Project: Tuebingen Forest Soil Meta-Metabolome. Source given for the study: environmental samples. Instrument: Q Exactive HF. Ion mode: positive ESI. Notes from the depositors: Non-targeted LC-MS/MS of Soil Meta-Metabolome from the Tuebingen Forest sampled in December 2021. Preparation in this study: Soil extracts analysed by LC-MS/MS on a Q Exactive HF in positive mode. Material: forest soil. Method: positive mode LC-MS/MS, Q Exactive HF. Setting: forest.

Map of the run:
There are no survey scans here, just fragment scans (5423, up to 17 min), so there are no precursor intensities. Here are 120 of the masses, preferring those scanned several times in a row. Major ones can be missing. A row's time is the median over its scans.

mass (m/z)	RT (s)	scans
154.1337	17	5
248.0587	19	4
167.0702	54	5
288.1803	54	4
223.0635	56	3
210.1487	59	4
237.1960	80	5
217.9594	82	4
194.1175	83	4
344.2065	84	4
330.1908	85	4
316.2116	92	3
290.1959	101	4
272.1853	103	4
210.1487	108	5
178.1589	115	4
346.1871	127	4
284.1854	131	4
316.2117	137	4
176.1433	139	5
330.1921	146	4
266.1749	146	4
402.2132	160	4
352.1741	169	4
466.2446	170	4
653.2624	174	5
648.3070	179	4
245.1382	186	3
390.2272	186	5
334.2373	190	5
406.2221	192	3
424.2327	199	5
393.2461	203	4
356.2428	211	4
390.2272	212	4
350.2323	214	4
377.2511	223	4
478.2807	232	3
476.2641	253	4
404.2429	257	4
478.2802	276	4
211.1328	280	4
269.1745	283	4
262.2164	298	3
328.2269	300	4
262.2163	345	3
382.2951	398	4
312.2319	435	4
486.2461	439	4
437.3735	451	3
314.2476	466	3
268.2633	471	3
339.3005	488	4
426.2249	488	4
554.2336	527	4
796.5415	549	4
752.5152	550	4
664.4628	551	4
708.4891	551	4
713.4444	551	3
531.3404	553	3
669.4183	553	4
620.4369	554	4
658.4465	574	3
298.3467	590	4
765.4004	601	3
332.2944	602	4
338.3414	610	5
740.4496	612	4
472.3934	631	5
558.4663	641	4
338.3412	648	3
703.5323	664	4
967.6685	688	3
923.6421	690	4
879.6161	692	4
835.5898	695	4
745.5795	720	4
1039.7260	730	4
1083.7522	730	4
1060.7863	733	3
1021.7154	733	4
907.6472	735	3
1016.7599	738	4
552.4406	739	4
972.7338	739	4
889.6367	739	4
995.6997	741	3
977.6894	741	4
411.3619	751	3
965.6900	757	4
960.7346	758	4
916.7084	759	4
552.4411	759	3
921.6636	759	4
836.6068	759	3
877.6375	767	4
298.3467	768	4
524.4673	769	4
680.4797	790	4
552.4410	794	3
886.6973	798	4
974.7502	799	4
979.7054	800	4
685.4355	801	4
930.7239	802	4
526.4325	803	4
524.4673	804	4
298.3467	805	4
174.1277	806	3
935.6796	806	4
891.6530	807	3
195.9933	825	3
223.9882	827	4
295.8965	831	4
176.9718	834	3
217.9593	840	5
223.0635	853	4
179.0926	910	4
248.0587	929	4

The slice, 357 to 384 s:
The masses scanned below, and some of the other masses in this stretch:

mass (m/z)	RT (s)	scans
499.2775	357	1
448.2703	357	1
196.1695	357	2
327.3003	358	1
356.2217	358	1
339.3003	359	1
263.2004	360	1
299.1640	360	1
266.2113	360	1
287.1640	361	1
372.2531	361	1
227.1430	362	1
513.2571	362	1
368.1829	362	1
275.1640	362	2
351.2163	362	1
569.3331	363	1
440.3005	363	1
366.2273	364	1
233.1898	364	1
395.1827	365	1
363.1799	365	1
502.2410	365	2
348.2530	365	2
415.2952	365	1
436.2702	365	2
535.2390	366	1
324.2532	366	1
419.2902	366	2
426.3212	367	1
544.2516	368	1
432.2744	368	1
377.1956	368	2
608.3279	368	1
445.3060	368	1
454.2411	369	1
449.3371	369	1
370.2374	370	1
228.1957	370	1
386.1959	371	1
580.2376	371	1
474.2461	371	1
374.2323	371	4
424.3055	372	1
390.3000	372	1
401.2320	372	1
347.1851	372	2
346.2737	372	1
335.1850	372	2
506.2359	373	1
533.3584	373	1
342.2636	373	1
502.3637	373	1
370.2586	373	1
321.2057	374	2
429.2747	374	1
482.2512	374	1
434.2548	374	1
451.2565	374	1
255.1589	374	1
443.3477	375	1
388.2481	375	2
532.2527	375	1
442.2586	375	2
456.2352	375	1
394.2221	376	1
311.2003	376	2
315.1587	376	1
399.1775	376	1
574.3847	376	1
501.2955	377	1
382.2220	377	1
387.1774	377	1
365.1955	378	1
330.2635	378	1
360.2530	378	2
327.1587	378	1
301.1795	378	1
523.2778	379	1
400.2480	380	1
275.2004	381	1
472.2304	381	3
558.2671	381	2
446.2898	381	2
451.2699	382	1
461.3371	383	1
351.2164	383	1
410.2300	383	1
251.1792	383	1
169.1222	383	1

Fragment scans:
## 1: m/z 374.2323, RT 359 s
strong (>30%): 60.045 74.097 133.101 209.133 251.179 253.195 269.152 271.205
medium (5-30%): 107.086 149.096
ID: Composition C22H32NO4+; not identified further. (p = 0.91)

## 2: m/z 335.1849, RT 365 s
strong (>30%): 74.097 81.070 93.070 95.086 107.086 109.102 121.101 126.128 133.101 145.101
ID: Ion formula probably C19H27O5+. (p = 0.86)

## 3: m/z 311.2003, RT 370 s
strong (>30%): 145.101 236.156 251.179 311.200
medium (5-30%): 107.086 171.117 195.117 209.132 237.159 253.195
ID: Composition C21H27O2+; not identified further. (p = 1.00).
Candidates, with the chance of each: 0.14 Methyl 7,15-dihydroxydehydroabietate, COC(=O)C1(C)CCCC2(C)c3ccc(C(C)(C)O)cc3C(O)CC12 as [M+H-2H2O]+ | 0.14 COC(=O)C1(C)CCCC2(C)C1=CC(O)c1cc(C(C)C)ccc12 as [M+H-H2O]+ | 0.72 something else

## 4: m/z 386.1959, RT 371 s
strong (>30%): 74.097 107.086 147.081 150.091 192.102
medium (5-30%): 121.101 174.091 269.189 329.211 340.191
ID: Neutral losses: CH2O2 to 340.191. Assigned product ions: 192.102 C11H14NO2+, 150.091 C9H12NO+, 107.086 C8H11+, 74.097 C4H12N+. Ion formula probably C22H28NO5+. (p = 0.82)

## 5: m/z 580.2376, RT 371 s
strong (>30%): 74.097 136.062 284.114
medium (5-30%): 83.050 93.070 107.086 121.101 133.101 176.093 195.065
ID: Small ions: 107.086 C8H11+, 93.070 C7H9+, 83.050 C5H7O+.

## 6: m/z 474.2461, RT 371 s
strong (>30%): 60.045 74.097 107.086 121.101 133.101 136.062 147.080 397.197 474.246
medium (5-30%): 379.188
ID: Small ions: 147.080 C10H11O+, 107.086 C8H11+.

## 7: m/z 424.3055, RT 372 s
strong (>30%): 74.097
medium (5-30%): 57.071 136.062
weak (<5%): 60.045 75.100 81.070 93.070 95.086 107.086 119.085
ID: Composition C24H42NO5+; not identified further. (p = 0.99)

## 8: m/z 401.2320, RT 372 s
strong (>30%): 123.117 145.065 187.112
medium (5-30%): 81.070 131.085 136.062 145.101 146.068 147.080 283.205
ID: Composition C24H33O5+; not identified further. (p = 1.00)

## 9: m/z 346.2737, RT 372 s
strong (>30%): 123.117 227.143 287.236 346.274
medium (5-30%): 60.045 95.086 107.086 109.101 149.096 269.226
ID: Fragments: 269.226 C20H29+, 149.096 C10H13O+, 109.101 C8H13+. Composition C22H36NO2+; not identified further. (p = 0.99)

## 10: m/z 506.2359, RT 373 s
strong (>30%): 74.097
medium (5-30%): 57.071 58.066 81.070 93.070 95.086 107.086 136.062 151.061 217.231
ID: Small ions: 151.061 C6H7N4O+, 107.086 C8H11+, 93.070 C7H9+, 81.070 C6H9+, 74.097 C4H12N+.

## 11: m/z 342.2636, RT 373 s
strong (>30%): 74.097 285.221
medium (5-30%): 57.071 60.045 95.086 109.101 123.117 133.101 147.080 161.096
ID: Ion formula probably C19H36NO4+. This scan alone may not settle the call. (p = 0.72)

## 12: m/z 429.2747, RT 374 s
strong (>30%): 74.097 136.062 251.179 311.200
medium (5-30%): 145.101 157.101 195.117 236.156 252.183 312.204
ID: Ion formula probably C25H37N2O4+. Another ion of the same compound would help confirm this. (p = 0.51)

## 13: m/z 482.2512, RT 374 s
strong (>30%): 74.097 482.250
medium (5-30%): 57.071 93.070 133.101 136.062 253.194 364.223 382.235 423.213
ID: Ion formula probably C26H37NNaO6+. Another ion of the same compound would help confirm this. (p = 0.81)

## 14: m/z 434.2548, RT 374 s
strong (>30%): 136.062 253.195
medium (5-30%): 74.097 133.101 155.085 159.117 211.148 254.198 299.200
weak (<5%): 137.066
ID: Small ions: 155.085 C12H11+, 74.097 C4H12N+.

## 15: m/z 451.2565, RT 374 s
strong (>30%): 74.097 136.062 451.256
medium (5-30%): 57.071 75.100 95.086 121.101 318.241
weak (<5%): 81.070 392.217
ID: Small ions: 95.086 C7H11+, 74.097 C4H12N+.

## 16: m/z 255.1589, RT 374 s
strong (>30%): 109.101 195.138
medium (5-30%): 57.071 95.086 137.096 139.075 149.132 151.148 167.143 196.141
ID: Neutral losses: C2H4O2 to 195.138, C6H10O4 to 109.101. Peaks explained: 195.138 C12H19O2+, 109.101 C8H13+, 57.071 C4H9+. Likely formula C14H22O4 ([M+H]+, ion C14H23O4+). (p = 0.89)

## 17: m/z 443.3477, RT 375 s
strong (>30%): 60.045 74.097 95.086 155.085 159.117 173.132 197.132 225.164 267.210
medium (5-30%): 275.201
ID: Ion formula probably C24H47N2O5+. Another ion of the same compound would help confirm this. (p = 0.54)

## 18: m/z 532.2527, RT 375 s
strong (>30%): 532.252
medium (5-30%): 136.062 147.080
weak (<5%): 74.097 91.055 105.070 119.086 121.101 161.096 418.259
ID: Small ions: 161.096 C11H13O+, 147.080 C10H11O+, 119.086 C9H11+, 105.070 C8H9+, 74.097 C4H12N+.

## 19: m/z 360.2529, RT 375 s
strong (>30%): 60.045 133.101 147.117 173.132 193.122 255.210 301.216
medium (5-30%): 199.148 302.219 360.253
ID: Assigned ions: 301.216 C20H29O2+, 255.210 C19H27+, 193.122 C12H17O2+, 60.045 C2H6NO+. Likely formula C22H33NO3 ([M+H]+, ion C22H34NO3+). (p = 0.97)

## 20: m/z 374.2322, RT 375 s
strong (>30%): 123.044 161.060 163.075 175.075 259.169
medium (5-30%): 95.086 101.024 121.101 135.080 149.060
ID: Ion formula probably C22H32NO4+. (p = 0.65)

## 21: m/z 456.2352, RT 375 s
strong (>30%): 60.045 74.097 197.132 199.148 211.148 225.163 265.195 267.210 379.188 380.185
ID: Ion formula probably C24H35NNaO6+. Another ion of the same compound would help confirm this. (p = 0.67)

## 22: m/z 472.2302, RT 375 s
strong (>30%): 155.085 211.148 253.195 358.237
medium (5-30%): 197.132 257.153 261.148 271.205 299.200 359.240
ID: Small ions: 155.085 C12H11+.

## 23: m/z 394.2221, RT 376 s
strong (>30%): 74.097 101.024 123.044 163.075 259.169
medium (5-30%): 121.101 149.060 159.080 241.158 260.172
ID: Assigned product ions: 259.169 C17H23O2+, 163.075 C10H11O2+, 123.044 C7H7O2+, 101.024 C4H5O3+. Composition C21H32NO6+; not identified further. (p = 1.00)

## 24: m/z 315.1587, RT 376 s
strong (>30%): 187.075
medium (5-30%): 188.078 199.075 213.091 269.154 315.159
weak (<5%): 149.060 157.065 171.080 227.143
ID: Composition C19H23O4+; not identified further. (p = 1.00) Class: Prenol lipids.

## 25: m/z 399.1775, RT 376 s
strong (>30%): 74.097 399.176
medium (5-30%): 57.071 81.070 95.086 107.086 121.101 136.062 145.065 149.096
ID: Assigned product ions: 149.096 C10H13O+, 57.071 C4H9+. Likely formula C21H28O6 ([M+Na]+, ion C21H28NaO6+).

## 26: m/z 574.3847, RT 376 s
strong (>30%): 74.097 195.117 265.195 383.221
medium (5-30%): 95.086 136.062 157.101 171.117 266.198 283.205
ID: Ion formula probably C28H58NNaO7P+. This spectrum alone may not be enough to confirm it. (p = 0.61).
Candidates for C28H58NO7P [M+Na]+, with the chance of each: 0.13 CC(C)CCCCCCCCCCCCCC(C)CC(=O)OCC(O)COP(=O)([O-])OCC[N+](C)(C)C | 0.05 CCCCCCCCCCCCCCCCOC(C)(C)C(COP(=O)([O-])OCC[N+](C)(C)C)OC(C)=O | 0.82 something else

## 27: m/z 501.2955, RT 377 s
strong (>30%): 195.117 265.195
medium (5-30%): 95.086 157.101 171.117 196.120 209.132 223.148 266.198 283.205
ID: Ion formula probably C28H41N2O6+. Another ion of the same compound would help confirm this. (p = 0.80)

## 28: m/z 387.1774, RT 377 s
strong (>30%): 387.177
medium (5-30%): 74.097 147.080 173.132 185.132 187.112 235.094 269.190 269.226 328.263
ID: Likely formula C20H28O6 ([M+Na]+, ion C20H28NaO6+). (p = 0.70)

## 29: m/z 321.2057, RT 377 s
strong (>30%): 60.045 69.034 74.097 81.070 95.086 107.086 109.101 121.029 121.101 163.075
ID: Likely formula C19H28O4 ([M+H]+, ion C19H29O4+). (p = 0.95)

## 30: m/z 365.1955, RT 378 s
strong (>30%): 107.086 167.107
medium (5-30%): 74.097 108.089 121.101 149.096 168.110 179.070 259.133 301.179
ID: Elutes with scan 28, and the two masses fit one molecule, C20H28O6, as [M+Na]+ there and [M+H]+ here. That would make the ion C20H29O6+.

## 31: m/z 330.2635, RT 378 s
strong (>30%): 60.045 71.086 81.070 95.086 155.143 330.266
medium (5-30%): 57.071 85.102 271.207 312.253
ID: Neutral losses: H2O to 312.253. Likely formula C18H35NO4 ([M+H]+, ion C18H36NO4+). (p = 0.84)

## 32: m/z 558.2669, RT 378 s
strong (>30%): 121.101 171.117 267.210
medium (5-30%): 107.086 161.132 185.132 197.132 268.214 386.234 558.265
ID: Small ions: 161.132 C12H17+, 107.086 C8H11+. Formula candidates: C28H41NNaO9+ 0.27.

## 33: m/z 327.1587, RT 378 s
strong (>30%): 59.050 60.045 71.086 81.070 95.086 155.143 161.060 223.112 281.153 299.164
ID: Neutral losses: CO to 299.164, CH2O2 to 281.153. Assigned product ions: 299.164 C19H23O3+, 281.153 C19H21O2+, 223.112 C16H15O+, 161.060 C10H9O2+. Composition C20H23O4+; not identified further. (p = 0.91).
Candidates for C20H22O4 [M+H]+, with the chance of each: 0.07 Cc1cc(=O)c(C)c2c3c1CC1C4CC(C)C(CC2)(C(=O)O4)C31O | 0.07 Cc1c2c3c(cc(=O)c1C)CCC14C(=O)OC(CC1C)C(C2)C34O | 0.86 something else

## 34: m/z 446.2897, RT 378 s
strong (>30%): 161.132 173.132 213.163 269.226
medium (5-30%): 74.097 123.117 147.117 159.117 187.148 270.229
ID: Fragments: 269.226 C20H29+, 213.163 C16H21+, 161.132 C12H17+. Composition C26H40NO5+; not identified further. (p = 0.98)

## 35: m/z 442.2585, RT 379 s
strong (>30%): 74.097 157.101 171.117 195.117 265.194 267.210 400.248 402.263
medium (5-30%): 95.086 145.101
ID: Neutral losses: C2H2O to 400.248. Assigned ions: 400.248 C24H34NO4+, 265.194 C20H25+, 195.117 C15H15+, 95.086 C7H11+, 74.097 C4H12N+. Ion formula probably C26H36NO5+. (p = 0.52)

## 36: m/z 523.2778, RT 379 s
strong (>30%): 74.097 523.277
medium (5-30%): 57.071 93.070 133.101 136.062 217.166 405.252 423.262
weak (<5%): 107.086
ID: Small ions: 93.070 C7H9+, 74.097 C4H12N+.

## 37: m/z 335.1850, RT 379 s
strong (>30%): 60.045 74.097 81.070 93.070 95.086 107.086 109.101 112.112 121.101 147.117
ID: Composition C19H27O5+; not identified further. Another ion of the same compound would help confirm this. (p = 0.98)

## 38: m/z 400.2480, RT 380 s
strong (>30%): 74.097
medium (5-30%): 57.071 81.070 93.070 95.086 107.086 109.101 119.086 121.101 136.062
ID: Small ions: 107.086 C8H11+, 95.086 C7H11+, 93.070 C7H9+, 81.070 C6H9+, 74.097 C4H12N+. Formula candidates: C24H34NO4+ 0.86. Top candidate: [M+H]+ of C24H33NO4.

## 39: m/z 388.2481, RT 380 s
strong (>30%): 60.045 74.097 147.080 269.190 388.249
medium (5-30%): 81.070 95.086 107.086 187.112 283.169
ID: Assigned product ions: 283.169 C19H23O2+, 269.190 C19H25O+, 147.080 C10H11O+, 107.086 C8H11+. Composition C23H34NO4+; not identified further. (p = 0.97)

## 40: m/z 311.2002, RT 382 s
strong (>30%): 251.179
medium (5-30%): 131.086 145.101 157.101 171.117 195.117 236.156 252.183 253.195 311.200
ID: Assigned ions: 253.195 C19H25+, 251.179 C19H23+, 195.117 C15H15+. Composition C21H27O2+; not identified further. (p = 1.00).
Candidates, with the chance of each: 0.14 Methyl 7,15-dihydroxydehydroabietate, COC(=O)C1(C)CCCC2(C)c3ccc(C(C)(C)O)cc3C(O)CC12 as [M+H-2H2O]+ | 0.14 COC(=O)C1(C)CCCC2(C)C1=CC(O)c1cc(C(C)C)ccc12 as [M+H-H2O]+ | 0.72 something else

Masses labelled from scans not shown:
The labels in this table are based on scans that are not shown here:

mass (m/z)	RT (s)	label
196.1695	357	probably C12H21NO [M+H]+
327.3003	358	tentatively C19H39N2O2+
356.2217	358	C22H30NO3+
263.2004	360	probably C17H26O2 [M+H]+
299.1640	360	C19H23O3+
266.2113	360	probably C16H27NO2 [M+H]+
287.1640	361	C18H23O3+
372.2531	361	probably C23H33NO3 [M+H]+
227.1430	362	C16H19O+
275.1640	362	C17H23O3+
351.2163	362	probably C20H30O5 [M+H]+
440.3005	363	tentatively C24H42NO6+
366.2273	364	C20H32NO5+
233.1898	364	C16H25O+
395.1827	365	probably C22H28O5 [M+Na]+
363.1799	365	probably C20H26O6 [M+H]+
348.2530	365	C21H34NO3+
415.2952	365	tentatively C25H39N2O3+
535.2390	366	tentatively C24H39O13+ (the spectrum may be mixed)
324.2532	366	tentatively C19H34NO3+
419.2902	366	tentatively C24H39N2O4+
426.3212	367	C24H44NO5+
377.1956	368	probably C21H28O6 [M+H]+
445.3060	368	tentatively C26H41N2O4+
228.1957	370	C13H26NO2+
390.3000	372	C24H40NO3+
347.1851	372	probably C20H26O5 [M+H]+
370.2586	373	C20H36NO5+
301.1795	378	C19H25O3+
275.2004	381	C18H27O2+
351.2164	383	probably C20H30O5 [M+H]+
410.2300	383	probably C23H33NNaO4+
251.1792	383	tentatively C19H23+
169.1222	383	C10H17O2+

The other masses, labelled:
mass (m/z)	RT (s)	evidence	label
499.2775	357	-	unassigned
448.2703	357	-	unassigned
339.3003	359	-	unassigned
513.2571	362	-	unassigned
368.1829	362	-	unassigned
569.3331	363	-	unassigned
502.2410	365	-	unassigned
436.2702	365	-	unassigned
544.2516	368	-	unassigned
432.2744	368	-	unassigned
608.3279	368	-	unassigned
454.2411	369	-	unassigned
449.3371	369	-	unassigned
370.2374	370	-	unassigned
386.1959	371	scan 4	tentatively C22H28NO5+
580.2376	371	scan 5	unassigned
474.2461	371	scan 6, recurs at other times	unassigned (perhaps background, or a peak's tail)
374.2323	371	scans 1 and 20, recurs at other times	C22H32NO4+ (perhaps background, or a peak's tail)
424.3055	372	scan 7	C24H42NO5+
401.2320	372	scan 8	C24H33O5+
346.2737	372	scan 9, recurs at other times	C22H36NO2+ (perhaps background, or a peak's tail)
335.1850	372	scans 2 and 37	tentatively C19H27O5+
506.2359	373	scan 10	unassigned
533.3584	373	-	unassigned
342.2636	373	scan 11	tentatively C19H36NO4+
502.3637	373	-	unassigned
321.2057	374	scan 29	probably C19H28O4 [M+H]+
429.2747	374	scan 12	tentatively C25H37N2O4+
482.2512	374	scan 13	tentatively C26H37NNaO6+
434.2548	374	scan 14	unassigned
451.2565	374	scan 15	unassigned
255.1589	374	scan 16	probably C14H22O4 [M+H]+
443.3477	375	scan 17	tentatively C24H47N2O5+
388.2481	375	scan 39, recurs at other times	C23H34NO4+ (perhaps background, or a peak's tail)
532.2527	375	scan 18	unassigned
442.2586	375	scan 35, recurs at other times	tentatively C26H36NO5+ (perhaps background, or a peak's tail)
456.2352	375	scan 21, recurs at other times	tentatively C24H35NNaO6+ (perhaps background, or a peak's tail)
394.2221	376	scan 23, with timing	probably [M+NH4]+ of the molecule that gives 399.1775 (C21H28O6)
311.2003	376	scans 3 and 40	C21H27O2+
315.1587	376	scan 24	C19H23O4+
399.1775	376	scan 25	probably C21H28O6 [M+Na]+
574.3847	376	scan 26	tentatively C28H58NNaO7P+
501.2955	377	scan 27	tentatively C28H41N2O6+
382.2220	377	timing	probably [M+NH4]+ of the molecule that gives 365.1955 (C20H28O6)
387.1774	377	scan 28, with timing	probably [M+Na]+ of the molecule that gives 365.1955 (C20H28O6)
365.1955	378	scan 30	probably C20H28O6 [M+H]+
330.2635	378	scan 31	probably C18H35NO4 [M+H]+
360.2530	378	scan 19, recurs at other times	probably C22H33NO3 [M+H]+ (perhaps background, or a peak's tail)
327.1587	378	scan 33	C20H23O4+
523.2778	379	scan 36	unassigned
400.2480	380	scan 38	unassigned
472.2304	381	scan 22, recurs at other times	unassigned (perhaps background, or a peak's tail)
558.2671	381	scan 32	unassigned
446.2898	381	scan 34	C26H40NO5+
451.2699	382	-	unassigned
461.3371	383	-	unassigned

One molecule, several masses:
- At 376 s, 2 masses probably come from one molecule, C21H28O6: 399.1775 [M+Na]+ and 394.2221 [M+NH4]+.
- At 378 s, 3 masses probably come from one molecule, C20H28O6: 365.1955 [M+H]+, 387.1774 [M+Na]+ and 382.2220 [M+NH4]+.